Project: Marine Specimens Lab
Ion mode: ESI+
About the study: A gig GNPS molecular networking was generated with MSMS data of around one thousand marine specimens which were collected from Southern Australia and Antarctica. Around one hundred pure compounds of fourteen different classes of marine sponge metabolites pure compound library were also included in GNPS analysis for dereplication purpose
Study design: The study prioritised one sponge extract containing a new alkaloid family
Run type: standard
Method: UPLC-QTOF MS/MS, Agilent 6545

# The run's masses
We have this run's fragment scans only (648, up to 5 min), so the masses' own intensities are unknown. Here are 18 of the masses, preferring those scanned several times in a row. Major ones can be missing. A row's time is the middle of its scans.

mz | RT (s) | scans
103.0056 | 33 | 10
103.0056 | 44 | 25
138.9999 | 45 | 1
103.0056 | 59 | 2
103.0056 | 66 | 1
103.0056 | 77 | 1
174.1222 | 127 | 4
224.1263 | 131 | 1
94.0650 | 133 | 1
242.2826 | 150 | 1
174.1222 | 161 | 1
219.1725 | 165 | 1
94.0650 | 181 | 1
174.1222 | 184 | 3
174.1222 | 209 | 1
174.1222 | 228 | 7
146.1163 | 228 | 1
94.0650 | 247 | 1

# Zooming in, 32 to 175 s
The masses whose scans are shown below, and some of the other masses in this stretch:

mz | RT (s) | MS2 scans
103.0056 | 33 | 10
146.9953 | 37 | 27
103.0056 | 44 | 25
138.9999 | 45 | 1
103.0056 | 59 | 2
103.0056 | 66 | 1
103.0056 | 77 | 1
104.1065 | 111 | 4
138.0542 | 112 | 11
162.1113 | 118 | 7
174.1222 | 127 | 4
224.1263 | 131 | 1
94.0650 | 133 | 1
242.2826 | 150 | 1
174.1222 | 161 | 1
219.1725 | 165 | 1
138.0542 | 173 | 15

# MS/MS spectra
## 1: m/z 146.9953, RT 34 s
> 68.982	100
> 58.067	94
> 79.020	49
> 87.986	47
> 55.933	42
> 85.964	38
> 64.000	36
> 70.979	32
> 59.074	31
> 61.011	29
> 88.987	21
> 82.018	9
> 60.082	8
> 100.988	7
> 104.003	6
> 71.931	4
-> Likely inorganic or metal-containing ion. This scan alone may not settle the call. Estimated probability 0.78.

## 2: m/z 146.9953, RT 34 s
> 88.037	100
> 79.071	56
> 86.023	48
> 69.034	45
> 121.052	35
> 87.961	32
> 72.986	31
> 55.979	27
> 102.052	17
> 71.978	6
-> Likely inorganic or metal-containing ion. This scan alone may not settle the call. Estimated probability 0.78.

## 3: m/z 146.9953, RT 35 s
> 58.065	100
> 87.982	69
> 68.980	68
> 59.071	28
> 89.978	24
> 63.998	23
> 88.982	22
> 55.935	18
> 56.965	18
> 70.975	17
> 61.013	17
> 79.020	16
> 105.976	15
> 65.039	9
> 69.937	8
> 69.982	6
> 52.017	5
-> Likely inorganic or metal-containing ion. This scan alone may not settle the call. Estimated probability 0.78.

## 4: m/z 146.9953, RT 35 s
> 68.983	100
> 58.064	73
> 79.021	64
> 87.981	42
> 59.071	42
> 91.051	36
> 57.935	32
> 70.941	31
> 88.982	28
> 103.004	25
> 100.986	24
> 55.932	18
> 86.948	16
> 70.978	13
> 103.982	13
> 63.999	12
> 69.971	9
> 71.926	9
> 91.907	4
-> Likely inorganic or metal-containing ion. This scan alone may not settle the call. Estimated probability 0.78.

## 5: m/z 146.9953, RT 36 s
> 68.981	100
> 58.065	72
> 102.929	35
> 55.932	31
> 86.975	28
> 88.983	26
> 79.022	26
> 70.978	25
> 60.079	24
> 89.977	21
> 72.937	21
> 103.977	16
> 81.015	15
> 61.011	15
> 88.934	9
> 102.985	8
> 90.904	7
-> Likely inorganic or metal-containing ion. This scan alone may not settle the call. Estimated probability 0.78.

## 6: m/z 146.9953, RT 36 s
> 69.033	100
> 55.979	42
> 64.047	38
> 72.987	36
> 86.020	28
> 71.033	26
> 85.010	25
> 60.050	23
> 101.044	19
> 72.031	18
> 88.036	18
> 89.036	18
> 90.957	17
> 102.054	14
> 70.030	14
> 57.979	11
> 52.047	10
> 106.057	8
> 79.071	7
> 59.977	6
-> Best ion formula, uncertain: C4H4ClN2O2+. This scan alone may not settle the call. Much of the strong signal is not assigned to this ion.

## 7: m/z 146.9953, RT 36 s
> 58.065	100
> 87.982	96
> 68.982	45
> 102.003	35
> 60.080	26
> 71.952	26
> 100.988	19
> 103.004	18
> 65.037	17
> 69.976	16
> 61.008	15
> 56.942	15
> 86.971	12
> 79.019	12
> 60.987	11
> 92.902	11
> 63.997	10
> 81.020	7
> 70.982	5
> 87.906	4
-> Likely inorganic or metal-containing ion. This scan alone may not settle the call. Estimated probability 0.78.

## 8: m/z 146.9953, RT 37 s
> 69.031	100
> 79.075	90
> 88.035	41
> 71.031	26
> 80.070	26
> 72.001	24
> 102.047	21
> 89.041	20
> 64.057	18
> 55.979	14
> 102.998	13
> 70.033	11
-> Best ion formula, uncertain: C4H4ClN2O2+. This scan alone may not settle the call. Much of the strong signal is not assigned to this ion.

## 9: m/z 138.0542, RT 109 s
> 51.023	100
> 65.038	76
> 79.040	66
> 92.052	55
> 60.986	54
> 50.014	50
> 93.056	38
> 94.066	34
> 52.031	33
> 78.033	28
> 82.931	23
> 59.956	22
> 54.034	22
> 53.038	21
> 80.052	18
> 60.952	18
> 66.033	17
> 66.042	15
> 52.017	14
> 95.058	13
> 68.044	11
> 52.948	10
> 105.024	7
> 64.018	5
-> The ion is C7H8NO2+. Estimated probability 1.00. Likely class: Pyridines and derivatives.
Peak assignments: 94.066 C6H8N+ (loss of CO2); 78.033 C5H4N+ (loss of C2H4O2); 66.033 C4H4N+ (loss of C3H4O2); 65.038 C5H5+ (loss of C2H3NO2); 64.018 C4H2N+ (loss of C3H6O2); 54.034 C3H4N+ (loss of C4H4O2); 53.038 C4H5+ (loss of C3H3NO2); 51.023 C4H3+ (loss of C3H5NO2)

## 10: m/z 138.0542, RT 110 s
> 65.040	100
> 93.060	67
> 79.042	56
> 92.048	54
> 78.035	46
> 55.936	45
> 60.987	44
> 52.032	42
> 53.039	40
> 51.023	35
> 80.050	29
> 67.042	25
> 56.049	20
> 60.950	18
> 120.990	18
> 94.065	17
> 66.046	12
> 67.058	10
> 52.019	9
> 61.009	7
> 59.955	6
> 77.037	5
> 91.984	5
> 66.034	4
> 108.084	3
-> The ion is C7H8NO2+. Estimated probability 1.00. Likely class: Pyridines and derivatives.
Peak assignments: 92.048 C6H6N+ (loss of CH2O2); 80.050 C5H6N+ (loss of C2H2O2); 78.035 C5H4N+ (loss of C2H4O2); 77.037 C6H5+ (loss of CH3NO2); 65.040 C5H5+ (loss of C2H3NO2); 56.049 C3H6N+ (loss of C4H2O2); 53.039 C4H5+ (loss of C3H3NO2); 52.019 C3H2N+ (loss of C4H6O2); 51.023 C4H3+ (loss of C3H5NO2)

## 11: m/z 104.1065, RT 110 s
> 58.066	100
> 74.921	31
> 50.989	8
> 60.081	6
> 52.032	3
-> The ion is C5H14NO+. Estimated probability 1.00. Likely class: Organonitrogen compounds.
Peak assignments: 60.081 C3H10N+ (loss of C2H4O); 58.066 C3H8N+ (loss of C2H6O)

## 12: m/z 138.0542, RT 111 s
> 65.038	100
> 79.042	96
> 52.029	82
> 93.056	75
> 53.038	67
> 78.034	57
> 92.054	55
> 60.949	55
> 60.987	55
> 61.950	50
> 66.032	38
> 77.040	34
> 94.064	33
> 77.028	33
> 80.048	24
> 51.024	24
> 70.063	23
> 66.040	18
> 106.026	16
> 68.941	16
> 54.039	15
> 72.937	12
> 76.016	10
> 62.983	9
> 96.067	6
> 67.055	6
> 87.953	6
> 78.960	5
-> The ion is C7H8NO2+. Estimated probability 1.00. Likely class: Pyridines and derivatives.
Peak assignments: 94.064 C6H8N+ (loss of CO2); 78.034 C5H4N+ (loss of C2H4O2); 67.055 C5H7+ (loss of C2HNO2); 66.032 C4H4N+ (loss of C3H4O2); 65.038 C5H5+ (loss of C2H3NO2); 53.038 C4H5+ (loss of C3H3NO2); 51.024 C4H3+ (loss of C3H5NO2)

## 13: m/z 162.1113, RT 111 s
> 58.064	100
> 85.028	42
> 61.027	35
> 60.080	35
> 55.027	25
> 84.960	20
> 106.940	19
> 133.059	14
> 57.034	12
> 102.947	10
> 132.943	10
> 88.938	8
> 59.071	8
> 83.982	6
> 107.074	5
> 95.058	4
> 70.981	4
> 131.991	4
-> The ion is C7H16NO3+. Estimated probability 0.99.
Peak assignments: 85.028 C4H5O2+; 61.027 C2H5O2+; 60.080 C3H10N+; 58.064 C3H8N+; 57.034 C3H5O+

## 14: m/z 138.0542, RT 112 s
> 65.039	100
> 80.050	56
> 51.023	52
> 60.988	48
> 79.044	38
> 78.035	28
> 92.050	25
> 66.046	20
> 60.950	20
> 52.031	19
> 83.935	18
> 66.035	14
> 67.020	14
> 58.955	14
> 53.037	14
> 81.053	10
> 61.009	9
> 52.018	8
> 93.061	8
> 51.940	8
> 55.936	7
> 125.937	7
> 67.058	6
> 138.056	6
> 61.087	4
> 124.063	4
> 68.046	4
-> The ion is C7H8NO2+. Estimated probability 1.00.
Peak assignments: 138.056 C7H8NO2+ precursor; 92.050 C6H6N+ (loss of CH2O2); 80.050 C5H6N+ (loss of C2H2O2); 66.035 C4H4N+ (loss of C3H4O2); 65.039 C5H5+ (loss of C2H3NO2); 53.037 C4H5+ (loss of C3H3NO2); 52.018 C3H2N+ (loss of C4H6O2); 51.023 C4H3+ (loss of C3H5NO2)

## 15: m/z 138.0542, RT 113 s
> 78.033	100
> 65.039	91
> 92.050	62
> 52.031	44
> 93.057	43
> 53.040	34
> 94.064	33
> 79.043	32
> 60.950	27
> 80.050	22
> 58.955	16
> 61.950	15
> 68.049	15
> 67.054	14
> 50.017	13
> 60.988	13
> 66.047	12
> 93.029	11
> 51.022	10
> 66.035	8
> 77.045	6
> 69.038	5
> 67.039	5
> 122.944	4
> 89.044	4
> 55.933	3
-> The ion is C7H8NO2+. Estimated probability 1.00. Likely class: Pyridines and derivatives.
Peak assignments: 94.064 C6H8N+ (loss of CO2); 92.050 C6H6N+ (loss of CH2O2); 80.050 C5H6N+ (loss of C2H2O2); 78.033 C5H4N+ (loss of C2H4O2); 68.049 C4H6N+ (loss of C3H2O2); 67.054 C5H7+ (loss of C2HNO2); 66.035 C4H4N+ (loss of C3H4O2); 65.039 C5H5+ (loss of C2H3NO2); 53.040 C4H5+ (loss of C3H3NO2); 51.022 C4H3+ (loss of C3H5NO2)

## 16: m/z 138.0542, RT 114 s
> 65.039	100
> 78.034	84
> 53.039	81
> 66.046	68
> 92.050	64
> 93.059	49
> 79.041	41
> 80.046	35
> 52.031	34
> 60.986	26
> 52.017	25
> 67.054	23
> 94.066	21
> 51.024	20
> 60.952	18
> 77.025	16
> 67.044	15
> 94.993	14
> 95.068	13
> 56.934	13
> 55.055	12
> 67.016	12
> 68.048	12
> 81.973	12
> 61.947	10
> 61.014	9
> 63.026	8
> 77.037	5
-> The ion is C7H8NO2+. Estimated probability 1.00. Likely class: Pyridines and derivatives.
Peak assignments: 94.066 C6H8N+ (loss of CO2); 92.050 C6H6N+ (loss of CH2O2); 78.034 C5H4N+ (loss of C2H4O2); 77.037 C6H5+ (loss of CH3NO2); 68.048 C4H6N+ (loss of C3H2O2); 67.054 C5H7+ (loss of C2HNO2); 65.039 C5H5+ (loss of C2H3NO2); 55.055 C4H7+ (loss of C3HNO2); 53.039 C4H5+ (loss of C3H3NO2); 52.017 C3H2N+ (loss of C4H6O2); 51.024 C4H3+ (loss of C3H5NO2)

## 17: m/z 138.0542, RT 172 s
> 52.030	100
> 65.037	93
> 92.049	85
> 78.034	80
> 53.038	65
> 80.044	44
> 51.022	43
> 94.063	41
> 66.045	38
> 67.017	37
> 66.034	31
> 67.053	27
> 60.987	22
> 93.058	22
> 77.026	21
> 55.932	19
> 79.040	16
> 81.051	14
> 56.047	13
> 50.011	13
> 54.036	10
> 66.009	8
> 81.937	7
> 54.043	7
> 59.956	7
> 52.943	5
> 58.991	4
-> The ion is C7H8NO2+. Estimated probability 1.00. Likely class: Pyridines and derivatives.
Peak assignments: 92.049 C6H6N+ (loss of CH2O2); 78.034 C5H4N+ (loss of C2H4O2); 67.053 C5H7+ (loss of C2HNO2); 67.017 C4H3O+ (loss of C3H5NO); 66.034 C4H4N+ (loss of C3H4O2); 65.037 C5H5+ (loss of C2H3NO2); 53.038 C4H5+ (loss of C3H3NO2); 51.022 C4H3+ (loss of C3H5NO2)

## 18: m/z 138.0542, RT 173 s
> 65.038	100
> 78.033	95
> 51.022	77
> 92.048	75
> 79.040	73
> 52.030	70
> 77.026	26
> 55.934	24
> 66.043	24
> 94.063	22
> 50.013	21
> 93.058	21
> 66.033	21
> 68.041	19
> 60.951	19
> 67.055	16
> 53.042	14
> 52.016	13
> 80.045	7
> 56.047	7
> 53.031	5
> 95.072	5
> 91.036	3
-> The ion is C7H8NO2+. Estimated probability 1.00. Likely class: Pyridines and derivatives.
Peak assignments: 92.048 C6H6N+ (loss of CH2O2); 78.033 C5H4N+ (loss of C2H4O2); 67.055 C5H7+ (loss of C2HNO2); 66.033 C4H4N+ (loss of C3H4O2); 65.038 C5H5+ (loss of C2H3NO2); 51.022 C4H3+ (loss of C3H5NO2)

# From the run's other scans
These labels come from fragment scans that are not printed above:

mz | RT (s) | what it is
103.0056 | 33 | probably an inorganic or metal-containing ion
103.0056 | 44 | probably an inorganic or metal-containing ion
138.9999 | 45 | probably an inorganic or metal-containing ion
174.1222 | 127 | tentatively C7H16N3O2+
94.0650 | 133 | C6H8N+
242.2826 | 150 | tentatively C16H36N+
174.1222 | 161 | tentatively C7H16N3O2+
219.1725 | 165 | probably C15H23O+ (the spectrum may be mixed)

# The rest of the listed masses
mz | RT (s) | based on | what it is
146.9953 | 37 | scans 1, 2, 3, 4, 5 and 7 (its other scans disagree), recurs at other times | probably an inorganic or metal-containing ion (perhaps background, or a peak's tail)
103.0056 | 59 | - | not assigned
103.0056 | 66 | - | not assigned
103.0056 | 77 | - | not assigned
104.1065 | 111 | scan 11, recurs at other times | C5H14NO+ (perhaps background, or a peak's tail)
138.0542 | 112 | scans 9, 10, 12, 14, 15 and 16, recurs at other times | C7H8NO2+ (perhaps background, or a peak's tail)
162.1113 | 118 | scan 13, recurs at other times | C7H16NO3+ (perhaps background, or a peak's tail)
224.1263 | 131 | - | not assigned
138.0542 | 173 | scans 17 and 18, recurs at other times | C7H8NO2+ (perhaps background, or a peak's tail)